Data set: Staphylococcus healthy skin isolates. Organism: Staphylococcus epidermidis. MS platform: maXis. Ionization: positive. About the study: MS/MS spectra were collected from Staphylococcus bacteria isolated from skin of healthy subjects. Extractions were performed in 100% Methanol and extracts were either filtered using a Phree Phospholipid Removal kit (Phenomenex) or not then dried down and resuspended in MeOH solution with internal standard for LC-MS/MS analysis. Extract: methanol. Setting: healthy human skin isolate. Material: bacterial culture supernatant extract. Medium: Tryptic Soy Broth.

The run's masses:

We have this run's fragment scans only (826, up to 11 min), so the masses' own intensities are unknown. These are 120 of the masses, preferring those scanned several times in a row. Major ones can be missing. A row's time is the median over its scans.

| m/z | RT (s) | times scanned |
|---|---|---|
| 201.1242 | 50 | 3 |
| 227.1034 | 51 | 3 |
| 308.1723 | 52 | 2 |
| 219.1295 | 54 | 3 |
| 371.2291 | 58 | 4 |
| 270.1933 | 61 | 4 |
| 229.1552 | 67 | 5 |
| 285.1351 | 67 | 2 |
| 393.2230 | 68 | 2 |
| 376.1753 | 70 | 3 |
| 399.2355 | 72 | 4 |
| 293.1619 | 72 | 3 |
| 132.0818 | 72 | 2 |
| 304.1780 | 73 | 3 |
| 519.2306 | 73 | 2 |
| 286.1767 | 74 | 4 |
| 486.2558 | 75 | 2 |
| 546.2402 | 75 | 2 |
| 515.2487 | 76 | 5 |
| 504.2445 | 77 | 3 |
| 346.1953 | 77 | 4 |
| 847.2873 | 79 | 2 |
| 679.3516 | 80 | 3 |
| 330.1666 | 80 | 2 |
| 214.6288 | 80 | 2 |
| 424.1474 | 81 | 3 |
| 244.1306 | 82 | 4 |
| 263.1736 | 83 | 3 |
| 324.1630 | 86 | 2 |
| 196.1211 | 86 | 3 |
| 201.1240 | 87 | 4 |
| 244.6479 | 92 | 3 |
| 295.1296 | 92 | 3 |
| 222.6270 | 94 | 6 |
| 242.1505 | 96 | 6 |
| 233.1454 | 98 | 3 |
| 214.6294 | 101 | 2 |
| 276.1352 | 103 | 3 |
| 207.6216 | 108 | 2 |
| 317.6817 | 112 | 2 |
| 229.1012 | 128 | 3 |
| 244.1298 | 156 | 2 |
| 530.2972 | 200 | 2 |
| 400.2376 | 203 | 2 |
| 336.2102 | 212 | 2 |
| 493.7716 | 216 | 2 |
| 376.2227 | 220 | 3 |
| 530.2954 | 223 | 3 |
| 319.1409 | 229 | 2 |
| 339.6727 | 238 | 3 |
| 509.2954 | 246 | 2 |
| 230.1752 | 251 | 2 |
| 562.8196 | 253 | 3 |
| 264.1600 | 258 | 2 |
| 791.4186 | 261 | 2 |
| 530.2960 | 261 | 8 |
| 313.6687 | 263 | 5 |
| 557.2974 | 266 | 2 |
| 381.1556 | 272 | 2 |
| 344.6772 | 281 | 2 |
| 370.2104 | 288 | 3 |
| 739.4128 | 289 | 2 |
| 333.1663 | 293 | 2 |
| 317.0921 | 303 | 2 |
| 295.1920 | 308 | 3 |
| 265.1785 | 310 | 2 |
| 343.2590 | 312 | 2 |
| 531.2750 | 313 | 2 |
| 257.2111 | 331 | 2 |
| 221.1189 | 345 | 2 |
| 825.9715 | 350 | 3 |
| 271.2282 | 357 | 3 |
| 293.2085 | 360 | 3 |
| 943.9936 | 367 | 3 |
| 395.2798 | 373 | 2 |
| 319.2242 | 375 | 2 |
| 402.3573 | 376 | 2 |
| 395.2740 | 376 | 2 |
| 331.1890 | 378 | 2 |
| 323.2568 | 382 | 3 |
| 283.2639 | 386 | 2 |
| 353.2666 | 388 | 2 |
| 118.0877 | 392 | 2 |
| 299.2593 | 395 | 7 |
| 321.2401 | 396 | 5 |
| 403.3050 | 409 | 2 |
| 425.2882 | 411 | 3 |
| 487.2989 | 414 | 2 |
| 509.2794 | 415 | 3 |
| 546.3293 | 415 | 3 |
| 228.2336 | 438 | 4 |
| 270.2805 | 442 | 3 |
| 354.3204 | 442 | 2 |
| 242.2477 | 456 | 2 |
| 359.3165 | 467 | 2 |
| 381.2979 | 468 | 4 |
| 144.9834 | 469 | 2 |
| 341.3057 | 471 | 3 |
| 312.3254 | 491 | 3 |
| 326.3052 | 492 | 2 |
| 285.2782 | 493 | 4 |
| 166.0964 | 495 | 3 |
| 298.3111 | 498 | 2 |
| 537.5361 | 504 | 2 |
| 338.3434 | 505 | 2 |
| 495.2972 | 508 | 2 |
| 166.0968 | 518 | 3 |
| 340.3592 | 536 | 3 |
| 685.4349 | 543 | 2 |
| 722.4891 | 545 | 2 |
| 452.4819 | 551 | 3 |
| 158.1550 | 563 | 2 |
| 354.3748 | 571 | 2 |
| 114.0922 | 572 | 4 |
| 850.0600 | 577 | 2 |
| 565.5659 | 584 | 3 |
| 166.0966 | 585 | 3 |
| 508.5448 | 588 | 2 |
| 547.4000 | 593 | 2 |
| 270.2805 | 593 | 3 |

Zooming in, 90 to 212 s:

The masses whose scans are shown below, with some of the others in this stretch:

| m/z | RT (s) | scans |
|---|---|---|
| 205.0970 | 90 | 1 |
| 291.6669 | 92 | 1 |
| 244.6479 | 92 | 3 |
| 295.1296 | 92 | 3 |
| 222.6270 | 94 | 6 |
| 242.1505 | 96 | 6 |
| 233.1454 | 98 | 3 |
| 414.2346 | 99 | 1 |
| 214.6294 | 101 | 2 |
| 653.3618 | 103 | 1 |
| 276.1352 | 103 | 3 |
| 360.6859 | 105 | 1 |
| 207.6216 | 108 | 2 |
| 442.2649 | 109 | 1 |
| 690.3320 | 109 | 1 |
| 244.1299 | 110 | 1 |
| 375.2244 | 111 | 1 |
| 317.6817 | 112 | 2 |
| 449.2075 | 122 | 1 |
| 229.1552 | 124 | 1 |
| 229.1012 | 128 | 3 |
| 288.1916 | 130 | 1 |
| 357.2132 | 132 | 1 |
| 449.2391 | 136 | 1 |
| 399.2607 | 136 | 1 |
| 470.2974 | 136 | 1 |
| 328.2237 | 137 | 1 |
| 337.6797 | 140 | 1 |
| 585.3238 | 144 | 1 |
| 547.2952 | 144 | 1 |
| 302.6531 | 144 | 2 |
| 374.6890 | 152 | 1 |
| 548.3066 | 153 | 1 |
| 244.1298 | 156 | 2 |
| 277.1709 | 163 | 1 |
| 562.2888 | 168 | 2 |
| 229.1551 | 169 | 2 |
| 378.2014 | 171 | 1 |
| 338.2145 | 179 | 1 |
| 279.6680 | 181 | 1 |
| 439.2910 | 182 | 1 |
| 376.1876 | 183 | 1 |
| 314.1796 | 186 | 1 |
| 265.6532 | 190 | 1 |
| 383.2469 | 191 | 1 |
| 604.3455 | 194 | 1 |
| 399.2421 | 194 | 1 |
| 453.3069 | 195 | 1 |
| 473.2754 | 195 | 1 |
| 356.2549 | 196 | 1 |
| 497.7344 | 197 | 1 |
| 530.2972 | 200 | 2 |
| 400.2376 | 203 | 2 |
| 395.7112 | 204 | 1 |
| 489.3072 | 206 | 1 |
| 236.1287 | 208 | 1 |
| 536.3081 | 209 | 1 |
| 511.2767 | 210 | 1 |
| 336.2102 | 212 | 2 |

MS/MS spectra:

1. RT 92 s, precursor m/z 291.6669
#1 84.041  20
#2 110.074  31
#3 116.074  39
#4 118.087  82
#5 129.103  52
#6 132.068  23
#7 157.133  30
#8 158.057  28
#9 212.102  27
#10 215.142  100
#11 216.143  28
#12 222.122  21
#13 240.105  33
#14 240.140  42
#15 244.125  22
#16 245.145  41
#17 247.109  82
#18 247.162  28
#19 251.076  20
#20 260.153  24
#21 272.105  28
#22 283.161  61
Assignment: No confident formula. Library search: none.

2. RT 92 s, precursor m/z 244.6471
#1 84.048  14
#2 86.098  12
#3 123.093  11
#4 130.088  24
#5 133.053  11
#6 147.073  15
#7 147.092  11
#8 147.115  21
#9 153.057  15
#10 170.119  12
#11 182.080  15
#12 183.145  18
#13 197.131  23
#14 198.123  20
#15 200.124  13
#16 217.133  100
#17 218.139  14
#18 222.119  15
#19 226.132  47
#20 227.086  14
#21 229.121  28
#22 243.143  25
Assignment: No confident formula. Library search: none.

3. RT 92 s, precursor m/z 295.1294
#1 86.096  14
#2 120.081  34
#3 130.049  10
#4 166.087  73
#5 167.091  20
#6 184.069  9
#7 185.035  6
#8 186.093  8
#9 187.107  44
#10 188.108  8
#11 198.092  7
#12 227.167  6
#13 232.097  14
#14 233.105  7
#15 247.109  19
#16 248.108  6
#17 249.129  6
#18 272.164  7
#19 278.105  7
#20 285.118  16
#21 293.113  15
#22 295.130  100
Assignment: Best structure, with high confidence: Glutamylphenylalanine, NC(CCC(=O)NC(Cc1ccccc1)C(=O)O)C(=O)O (C14H18N2O5, [M+H]+). Likely class: Carboxylic acids and derivatives.
Possible structures for C14H18N2O5 [M+H]+ (probability):
Glutamylphenylalanine, NC(CCC(=O)NC(Cc1ccccc1)C(=O)O)C(=O)O (0.92)
none of these (0.08)
Peaks:
86.096 C5H12N+
120.081 C8H10N+ phenylalanine immonium
130.049 C5H8NO3+ (*C(=O)CCC(N)C(=O)O)
166.087 C9H12NO2+ (*NC(Cc1ccccc1)C(=O)O)
186.093 C12H12NO+
187.107 C8H15N2O3+
198.092 C13H12NO+
232.097 C13H14NO3+ (CH5NO2 lost)
247.109 C13H15N2O3+ (CH4O2 lost)
278.105 C14H16NO5+ (NH3 lost)
295.130 precursor

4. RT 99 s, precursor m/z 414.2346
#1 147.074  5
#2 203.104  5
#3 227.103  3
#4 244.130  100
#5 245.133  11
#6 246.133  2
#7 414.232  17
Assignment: C18H32N5O6+; most likely C18H31N5O6 as [M+H]+. No structure assigned. Likely class: Polypeptides.
Possible structures for C18H31N5O6 [M+H]+ (probability):
CC(N)C(=O)NC(C(=O)N1CCCC1C(=O)NC(CCC(N)=O)C(=O)O)C(C)C (in silico) (0.06)
CCC(C)C(NC(=O)CN)C(=O)N1CCCC1C(=O)NC(CCC(N)=O)C(=O)O (in silico) (0.06)
CC(C)CC(NC(=O)CN)C(=O)N1CCCC1C(=O)NC(CCC(N)=O)C(=O)O (in silico) (0.04)
none of these (0.84)
Peaks:
244.130 C10H18N3O4+
414.232 precursor

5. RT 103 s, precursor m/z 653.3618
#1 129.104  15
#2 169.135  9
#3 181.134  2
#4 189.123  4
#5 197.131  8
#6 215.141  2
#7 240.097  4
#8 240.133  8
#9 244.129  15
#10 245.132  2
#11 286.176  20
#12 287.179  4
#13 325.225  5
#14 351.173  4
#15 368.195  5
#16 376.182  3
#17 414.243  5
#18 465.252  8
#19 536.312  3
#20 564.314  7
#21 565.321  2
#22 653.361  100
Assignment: C29H49N8O9+; most likely C29H48N8O9 as [M+H]+. No structure assigned. Likely class: Polypeptides.
Possible structures for C29H48N8O9 [M+H]+ (probability):
CC(NC(=O)C(NC(=O)C1CCCN1C(=O)C(CCCCN)NC(=O)C(CCC(N)=O)NC(=O)C1CCC(=O)N1)C(C)C)C(=O)O (in silico) (0.14)
none of these (0.86)
Peaks:
129.104 C6H13N2O+
169.135 C9H17N2O+
181.134 C10H17N2O+
189.123 C8H17N2O3+
197.131 C15H17+
215.141 C15H19O+
240.133 C11H18N3O3+
536.312 C26H42N5O7+
564.314 C26H42N7O7+ (C3H7NO2 lost)
653.361 precursor

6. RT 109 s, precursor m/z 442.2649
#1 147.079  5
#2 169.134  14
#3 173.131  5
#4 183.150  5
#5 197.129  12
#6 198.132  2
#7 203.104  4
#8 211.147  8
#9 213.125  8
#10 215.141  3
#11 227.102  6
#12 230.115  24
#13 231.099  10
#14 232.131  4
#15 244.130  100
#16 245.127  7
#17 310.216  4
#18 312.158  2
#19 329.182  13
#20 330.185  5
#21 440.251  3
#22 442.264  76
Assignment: Ion formula probably C20H36N5O6+.
Peaks:
169.134 C9H17N2O+
173.131 C13H17+
183.150 C10H19N2O+
197.129 C10H17N2O2+
211.147 C16H19+
227.102 C10H15N2O4+
244.130 C10H18N3O4+
442.264 precursor

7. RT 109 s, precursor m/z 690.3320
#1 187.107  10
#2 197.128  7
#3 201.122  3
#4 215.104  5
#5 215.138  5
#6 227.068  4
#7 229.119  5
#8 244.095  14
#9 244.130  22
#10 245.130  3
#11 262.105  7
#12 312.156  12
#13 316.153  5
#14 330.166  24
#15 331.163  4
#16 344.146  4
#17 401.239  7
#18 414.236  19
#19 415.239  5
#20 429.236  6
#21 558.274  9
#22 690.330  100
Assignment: C28H48N7O13+; most likely C28H47N7O13 as [M+H]+. No structure assigned.
Peaks:
187.107 C8H15N2O3+
197.128 C10H17N2O2+
201.122 C9H17N2O3+
215.138 C10H19N2O3+
690.330 precursor

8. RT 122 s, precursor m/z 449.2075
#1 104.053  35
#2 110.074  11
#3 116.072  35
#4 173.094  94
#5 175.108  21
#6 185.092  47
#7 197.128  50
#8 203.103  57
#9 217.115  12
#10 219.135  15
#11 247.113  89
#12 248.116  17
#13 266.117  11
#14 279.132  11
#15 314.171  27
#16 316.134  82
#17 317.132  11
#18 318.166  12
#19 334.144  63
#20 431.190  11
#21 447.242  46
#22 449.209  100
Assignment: C18H33N4O7S+; most likely C18H32N4O7S as [M+H]+. No structure assigned. Likely class: Carboxylic acids and derivatives.
Possible structures for C18H32N4O7S [M+H]+ (probability):
CSCCC(NC(=O)C(NC(=O)C(N)C(C)O)C(C)O)C(=O)N1CCCC1C(=O)O (0.43)
none of these (0.57)
Peaks:
104.053 C4H10NS+
173.094 C7H13N2O3+
175.108 C7H15N2O3+
185.092 C8H13N2O3+
197.128 C10H17N2O2+
203.103 C8H15N2O4+
217.115 C9H17N2O4+
316.134 C13H22N3O4S+
334.144 C13H24N3O5S+
449.209 precursor

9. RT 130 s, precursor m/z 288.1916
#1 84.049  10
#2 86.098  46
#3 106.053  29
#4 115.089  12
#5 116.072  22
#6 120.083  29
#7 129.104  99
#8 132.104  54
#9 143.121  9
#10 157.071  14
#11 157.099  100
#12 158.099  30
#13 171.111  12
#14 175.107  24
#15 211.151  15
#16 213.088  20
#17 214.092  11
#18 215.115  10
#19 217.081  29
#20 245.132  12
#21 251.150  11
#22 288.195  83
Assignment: The ion is C13H26N3O4+. This scan alone may not settle the call.

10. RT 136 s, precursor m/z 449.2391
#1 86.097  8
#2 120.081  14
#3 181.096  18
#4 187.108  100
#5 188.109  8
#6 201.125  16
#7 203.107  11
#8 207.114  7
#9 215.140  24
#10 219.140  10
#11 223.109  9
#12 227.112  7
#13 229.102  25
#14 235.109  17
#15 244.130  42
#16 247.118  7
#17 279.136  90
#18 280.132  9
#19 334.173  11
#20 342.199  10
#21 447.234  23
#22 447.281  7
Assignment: C22H33N4O6+; most likely C22H32N4O6 as [M+H]+. No structure assigned.
Peaks:
86.097 C5H12N+
120.081 C8H10N+
181.096 C9H13N2O2+
187.108 C8H15N2O3+
203.107 C13H15O2+
223.109 C11H15N2O3+
227.112 C9H15N4O3+
229.102 C18H13+
244.130 C10H18N3O4+
280.132 C13H18N3O4+
334.173 C17H24N3O4+
342.199 C16H28N3O5+

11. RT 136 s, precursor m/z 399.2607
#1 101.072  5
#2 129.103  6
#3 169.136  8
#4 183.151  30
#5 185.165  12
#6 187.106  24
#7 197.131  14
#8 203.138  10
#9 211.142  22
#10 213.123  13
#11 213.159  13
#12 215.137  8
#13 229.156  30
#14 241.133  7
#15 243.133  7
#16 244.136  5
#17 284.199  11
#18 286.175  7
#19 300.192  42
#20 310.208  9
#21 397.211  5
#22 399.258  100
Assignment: C19H35N4O5+; most likely C19H34N4O5 as [M+H]+. No structure assigned. Likely class: Polypeptides. This scan alone may not settle the call.
Peaks:
101.072 C4H9N2O+
129.103 C6H13N2O+
183.151 C10H19N2O+
185.165 C10H21N2O+
187.106 C8H15N2O3+
197.131 C15H17+
203.138 C9H19N2O3+
213.123 C10H17N2O3+
213.159 C11H21N2O2+
215.137 C10H19N2O3+
243.133 C11H19N2O4+
286.175 C13H24N3O4+
300.192 C14H26N3O4+ (C5H9NO lost)
399.258 precursor

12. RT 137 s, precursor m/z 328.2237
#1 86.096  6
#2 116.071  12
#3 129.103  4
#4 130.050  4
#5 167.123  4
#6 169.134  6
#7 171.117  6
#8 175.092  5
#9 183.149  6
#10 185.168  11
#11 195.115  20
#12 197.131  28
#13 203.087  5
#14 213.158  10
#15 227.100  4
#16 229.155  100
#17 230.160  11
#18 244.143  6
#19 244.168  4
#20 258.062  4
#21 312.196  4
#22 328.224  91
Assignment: Ion formula probably C16H30N3O4+. Likely class: Carboxylic acids and derivatives.
Possible structures for C16H29N3O4 [M+H]+ (probability):
Diprotin B, CC(C)CC(NC(=O)C1CCCN1C(=O)C(N)C(C)C)C(=O)O (0.20)
CCC(C)C(NC(=O)C1CCCN1C(=O)C(N)C(C)C)C(=O)O (0.17)
Val-Leu-Pro, CC(C)CC(NC(=O)C(N)C(C)C)C(=O)N1CCCC1C(=O)O (0.04)
none of these (0.59)
Peaks:
86.096 C5H12N+
116.071 C5H10NO2+
130.050 C5H8NO3+
169.134 C9H17N2O+
171.117 C13H15+
183.149 C10H19N2O+
195.115 C15H15+
197.131 C15H17+
213.158 C11H21N2O2+
229.155 C11H21N2O3+ (C5H9NO lost)
244.143 C14H18N3O+
328.224 precursor

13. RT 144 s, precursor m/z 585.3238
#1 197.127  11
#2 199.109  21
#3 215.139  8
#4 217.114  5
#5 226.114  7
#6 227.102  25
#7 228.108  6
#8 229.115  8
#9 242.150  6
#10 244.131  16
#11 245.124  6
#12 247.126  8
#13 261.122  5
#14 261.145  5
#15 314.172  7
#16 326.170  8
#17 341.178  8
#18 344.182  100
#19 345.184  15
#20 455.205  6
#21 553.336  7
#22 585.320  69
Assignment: C26H45N6O9+; most likely C26H44N6O9 as [M+H]+. No structure assigned.
Peaks:
215.139 C10H19N2O3+
226.114 C5H16N5O5+
242.150 C11H20N3O3+
245.124 C9H17N4O4+
247.126 C10H19N2O5+
455.205 C21H31N2O9+
585.320 precursor

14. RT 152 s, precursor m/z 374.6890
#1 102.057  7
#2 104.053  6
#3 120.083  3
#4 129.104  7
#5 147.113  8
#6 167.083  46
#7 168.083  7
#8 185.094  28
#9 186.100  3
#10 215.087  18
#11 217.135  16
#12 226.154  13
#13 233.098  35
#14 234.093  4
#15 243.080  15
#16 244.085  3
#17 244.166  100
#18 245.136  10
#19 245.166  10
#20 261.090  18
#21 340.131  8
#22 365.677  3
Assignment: Low-mass fragments fit 129.104 C6H13N2O+, 102.057 C4H8NO2+. No confident formula. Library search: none.

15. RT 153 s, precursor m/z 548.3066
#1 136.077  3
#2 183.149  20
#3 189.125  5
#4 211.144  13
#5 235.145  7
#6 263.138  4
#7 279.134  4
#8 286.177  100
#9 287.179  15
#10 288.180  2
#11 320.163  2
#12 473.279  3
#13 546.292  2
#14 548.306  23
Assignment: The ion is C27H42N5O7+.
Peaks:
183.149 C10H19N2O+
189.125 C8H17N2O3+
211.144 C11H19N2O2+
548.306 precursor

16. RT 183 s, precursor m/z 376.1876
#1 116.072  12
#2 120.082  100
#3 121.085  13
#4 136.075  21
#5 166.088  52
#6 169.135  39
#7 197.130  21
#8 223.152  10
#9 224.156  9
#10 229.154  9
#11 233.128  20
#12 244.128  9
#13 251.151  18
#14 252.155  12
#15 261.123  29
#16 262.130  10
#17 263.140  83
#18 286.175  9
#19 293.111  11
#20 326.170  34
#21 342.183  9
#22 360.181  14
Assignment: C19H26N3O5+; most likely C19H25N3O5 as [M+H]+. No structure assigned.
Peaks:
116.072 C5H10NO2+
120.082 C8H10N+
136.075 C8H10NO+
166.088 C9H12NO2+
197.130 C10H17N2O2+
229.154 C11H21N2O3+
233.128 C13H17N2O2+
244.128 C10H18N3O4+
261.123 C14H17N2O3+
263.140 C14H19N2O3+
293.111 C14H17N2O5+ (C5H9N lost)
326.170 C15H24N3O5+ (C4H2 lost)

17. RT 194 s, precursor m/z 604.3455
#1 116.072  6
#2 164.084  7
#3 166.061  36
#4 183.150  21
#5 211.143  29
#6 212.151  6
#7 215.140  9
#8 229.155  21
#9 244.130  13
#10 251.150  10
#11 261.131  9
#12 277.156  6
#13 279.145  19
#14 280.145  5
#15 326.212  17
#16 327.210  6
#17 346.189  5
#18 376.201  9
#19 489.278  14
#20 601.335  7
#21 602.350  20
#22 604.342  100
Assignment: C29H46N7O7+; most likely C29H45N7O7 as [M+H]+. No structure assigned.
Peaks:
116.072 C5H10NO2+
166.061 C7H8N3O2+
183.150 C10H19N2O+
211.143 C11H19N2O2+
212.151 C9H18N5O+
215.140 C10H19N2O3+
229.155 C11H21N2O3+
280.145 C17H18N3O+
376.201 C18H26N5O4+
489.278 C24H37N6O5+
604.342 precursor

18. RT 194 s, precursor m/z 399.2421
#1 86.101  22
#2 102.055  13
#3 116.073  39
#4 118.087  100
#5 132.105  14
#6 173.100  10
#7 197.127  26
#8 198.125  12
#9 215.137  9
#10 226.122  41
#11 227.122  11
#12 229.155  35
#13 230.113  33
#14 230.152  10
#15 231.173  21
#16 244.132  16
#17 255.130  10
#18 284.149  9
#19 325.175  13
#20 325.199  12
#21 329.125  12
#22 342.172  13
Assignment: Low-mass fragments fit 118.087 C5H12NO2+, 102.055 C4H8NO2+. No confident formula. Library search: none.

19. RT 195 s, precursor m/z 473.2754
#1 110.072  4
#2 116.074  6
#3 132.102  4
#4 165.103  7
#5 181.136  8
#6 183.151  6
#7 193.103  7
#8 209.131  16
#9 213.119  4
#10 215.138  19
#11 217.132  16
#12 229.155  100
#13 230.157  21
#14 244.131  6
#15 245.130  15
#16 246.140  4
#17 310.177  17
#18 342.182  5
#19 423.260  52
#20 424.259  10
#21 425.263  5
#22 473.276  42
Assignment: C25H37N4O5+; most likely C25H36N4O5 as [M+H]+. No structure assigned. Likely class: Polypeptides.
Possible structures for C25H36N4O5 [M+H]+ (probability):
CCC(C)C(NC(=O)C1CCCN1C(=O)C(Cc1ccccc1)NC(=O)C1CCCN1)C(=O)O (in silico) (0.06)
CC(C)CC(NC(=O)C1CCCN1C(=O)C(Cc1ccccc1)NC(=O)C1CCCN1)C(=O)O (in silico) (0.03)
CCC(C)C(NC(=O)C1CCCN1C(=O)C1CCCN1C(=O)C(N)Cc1ccccc1)C(=O)O (in silico) (0.03)
none of these (0.88)
Peaks:
132.102 C6H14NO2+
165.103 C9H13N2O+
183.151 C10H19N2O+
193.103 C15H13+
213.119 C5H17N4O5+
215.138 C10H19N2O3+
217.132 C13H17N2O+
229.155 C11H21N2O3+
423.260 C21H35N4O5+ (C4H2 lost)
473.276 precursor

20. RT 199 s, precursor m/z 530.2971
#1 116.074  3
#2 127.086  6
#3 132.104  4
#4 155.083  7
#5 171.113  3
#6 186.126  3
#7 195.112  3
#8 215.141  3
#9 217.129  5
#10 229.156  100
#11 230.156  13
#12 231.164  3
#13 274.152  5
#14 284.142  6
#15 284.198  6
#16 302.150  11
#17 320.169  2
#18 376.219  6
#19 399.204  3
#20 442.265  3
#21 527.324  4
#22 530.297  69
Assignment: C27H40N5O6+; most likely C27H39N5O6 as [M+H]+. No structure assigned. Likely class: Polypeptides.
Possible structures for C27H39N5O6 [M+H]+ (probability):
CCC(C)C(NC(=O)C1CCCN1C(=O)C(Cc1ccccc1)NC(=O)C1CCCN1C(=O)CN)C(=O)O (0.45)
CC(C)CC(NC(=O)C1CCCN1C(=O)C(Cc1ccccc1)NC(=O)C1CCCN1C(=O)CN)C(=O)O (0.14)
none of these (0.41)
Peaks:
127.086 C6H11N2O+
155.083 C12H11+
217.129 C8H17N4O3+
302.150 C16H20N3O3+
530.297 precursor

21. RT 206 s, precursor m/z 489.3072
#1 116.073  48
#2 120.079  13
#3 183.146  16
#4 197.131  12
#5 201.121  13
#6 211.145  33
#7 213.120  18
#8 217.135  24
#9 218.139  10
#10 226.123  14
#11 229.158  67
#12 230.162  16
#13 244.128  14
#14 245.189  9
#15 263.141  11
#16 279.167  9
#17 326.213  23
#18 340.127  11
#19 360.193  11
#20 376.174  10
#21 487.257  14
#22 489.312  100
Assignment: Ion formula probably C26H41N4O5+. This scan alone may not settle the call.
Peaks:
120.079 C8H10N+
197.131 C15H17+
201.121 C9H17N2O3+
211.145 C11H19N2O2+
213.120 C5H17N4O5+
217.135 C13H17N2O+
226.123 C15H16NO+
229.158 C16H21O+
244.128 C10H18N3O4+
245.189 C17H25O+
326.213 C21H28NO2+
489.312 precursor

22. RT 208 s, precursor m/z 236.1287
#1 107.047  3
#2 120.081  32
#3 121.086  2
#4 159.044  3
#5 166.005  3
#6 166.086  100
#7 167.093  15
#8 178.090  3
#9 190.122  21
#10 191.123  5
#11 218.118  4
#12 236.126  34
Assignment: [M+H]+ of C13H17NO3. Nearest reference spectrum Phe-C4:0, CCCC(=O)NC(Cc1ccccc1)C(=O)O; the fit is partial, so an isomer is as likely.
Peaks:
120.081 C8H10N+
166.086 C9H12NO2+ (C4H6O lost)
190.122 C12H16NO+ (CH2O2 lost)
236.126 precursor

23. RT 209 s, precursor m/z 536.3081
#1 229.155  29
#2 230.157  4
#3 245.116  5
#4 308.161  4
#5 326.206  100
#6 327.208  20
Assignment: C26H42N5O7+; most likely C26H41N5O7 as [M+H]+. No structure assigned. Likely class: Polypeptides.
Possible structures for C26H41N5O7 [M+H]+ (probability):
CCC(C)C(NC(=O)C1CCCN1C(=O)C1CCCN1C(=O)C(NC(=O)C1CCC(=O)N1)C(C)C)C(=O)O (in silico) (0.10)
CC(C)CC(NC(=O)C1CCCN1C(=O)C1CCCN1C(=O)C(NC(=O)C1CCC(=O)N1)C(C)C)C(=O)O (in silico) (0.06)
none of these (0.84)
Peaks:
229.155 C11H21N2O3+
308.161 C15H22N3O4+

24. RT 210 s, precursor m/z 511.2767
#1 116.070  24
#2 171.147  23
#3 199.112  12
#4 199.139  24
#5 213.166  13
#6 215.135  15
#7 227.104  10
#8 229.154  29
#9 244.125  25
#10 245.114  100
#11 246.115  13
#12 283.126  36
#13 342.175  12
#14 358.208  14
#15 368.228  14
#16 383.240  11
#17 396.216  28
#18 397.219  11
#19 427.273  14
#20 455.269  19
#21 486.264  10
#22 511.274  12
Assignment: Low-mass fragments fit 116.070 C5H10NO2+. No confident formula. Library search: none.

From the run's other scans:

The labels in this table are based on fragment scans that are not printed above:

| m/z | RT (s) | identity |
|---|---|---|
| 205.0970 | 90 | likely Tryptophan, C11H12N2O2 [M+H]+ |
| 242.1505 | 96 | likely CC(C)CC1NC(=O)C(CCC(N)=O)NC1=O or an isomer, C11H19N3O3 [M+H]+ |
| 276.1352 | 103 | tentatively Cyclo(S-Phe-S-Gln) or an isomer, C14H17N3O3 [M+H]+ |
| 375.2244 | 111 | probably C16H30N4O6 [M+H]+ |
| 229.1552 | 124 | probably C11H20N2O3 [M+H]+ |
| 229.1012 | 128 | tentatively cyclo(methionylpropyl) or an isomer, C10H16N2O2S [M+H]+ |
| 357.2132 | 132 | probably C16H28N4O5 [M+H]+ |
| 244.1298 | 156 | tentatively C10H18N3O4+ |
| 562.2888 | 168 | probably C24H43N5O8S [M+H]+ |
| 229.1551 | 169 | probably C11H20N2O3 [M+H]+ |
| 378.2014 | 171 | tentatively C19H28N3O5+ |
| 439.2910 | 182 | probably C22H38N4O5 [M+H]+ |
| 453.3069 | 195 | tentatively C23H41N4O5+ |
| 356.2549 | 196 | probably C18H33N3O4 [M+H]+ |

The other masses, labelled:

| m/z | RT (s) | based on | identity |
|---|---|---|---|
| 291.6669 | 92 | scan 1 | not assigned |
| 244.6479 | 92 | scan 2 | not assigned |
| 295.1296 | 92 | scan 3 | Glutamylphenylalanine, C14H18N2O5 [M+H]+ |
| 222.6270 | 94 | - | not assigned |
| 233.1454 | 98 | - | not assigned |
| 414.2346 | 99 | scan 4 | probably C18H31N5O6 [M+H]+ |
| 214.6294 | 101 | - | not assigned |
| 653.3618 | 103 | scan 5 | probably C29H48N8O9 [M+H]+ |
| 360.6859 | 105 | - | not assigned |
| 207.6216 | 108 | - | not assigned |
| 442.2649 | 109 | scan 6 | tentatively C20H36N5O6+ |
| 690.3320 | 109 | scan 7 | probably C28H47N7O13 [M+H]+ |
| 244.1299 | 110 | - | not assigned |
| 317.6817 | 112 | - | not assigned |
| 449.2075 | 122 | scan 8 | probably C18H32N4O7S [M+H]+ |
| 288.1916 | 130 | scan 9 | probably C13H26N3O4+ |
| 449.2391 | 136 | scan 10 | probably C22H32N4O6 [M+H]+ |
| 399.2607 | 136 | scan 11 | probably C19H34N4O5 [M+H]+ |
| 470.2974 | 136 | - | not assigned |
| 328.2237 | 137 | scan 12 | tentatively C16H30N3O4+ |
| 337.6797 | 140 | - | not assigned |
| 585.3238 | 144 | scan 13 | probably C26H44N6O9 [M+H]+ |
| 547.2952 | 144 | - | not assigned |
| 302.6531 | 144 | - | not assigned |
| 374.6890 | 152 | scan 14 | not assigned |
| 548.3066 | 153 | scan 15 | C27H42N5O7+ |
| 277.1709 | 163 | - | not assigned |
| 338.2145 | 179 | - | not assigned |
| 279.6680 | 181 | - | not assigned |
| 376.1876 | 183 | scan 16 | probably C19H25N3O5 [M+H]+ |
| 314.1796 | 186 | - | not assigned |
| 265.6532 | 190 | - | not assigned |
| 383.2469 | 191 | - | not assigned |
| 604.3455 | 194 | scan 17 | probably C29H45N7O7 [M+H]+ |
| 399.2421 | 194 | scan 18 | not assigned |
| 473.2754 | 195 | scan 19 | probably C25H36N4O5 [M+H]+ |
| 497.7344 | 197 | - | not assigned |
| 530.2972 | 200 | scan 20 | probably C27H39N5O6 [M+H]+ |
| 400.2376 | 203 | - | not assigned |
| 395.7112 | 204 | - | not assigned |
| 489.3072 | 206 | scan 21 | tentatively C26H41N4O5+ |
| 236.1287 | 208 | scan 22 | tentatively Phe-C4:0 or an isomer, C13H17NO3 [M+H]+ |
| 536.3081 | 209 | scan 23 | probably C26H41N5O7 [M+H]+ |
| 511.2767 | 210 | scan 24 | not assigned |
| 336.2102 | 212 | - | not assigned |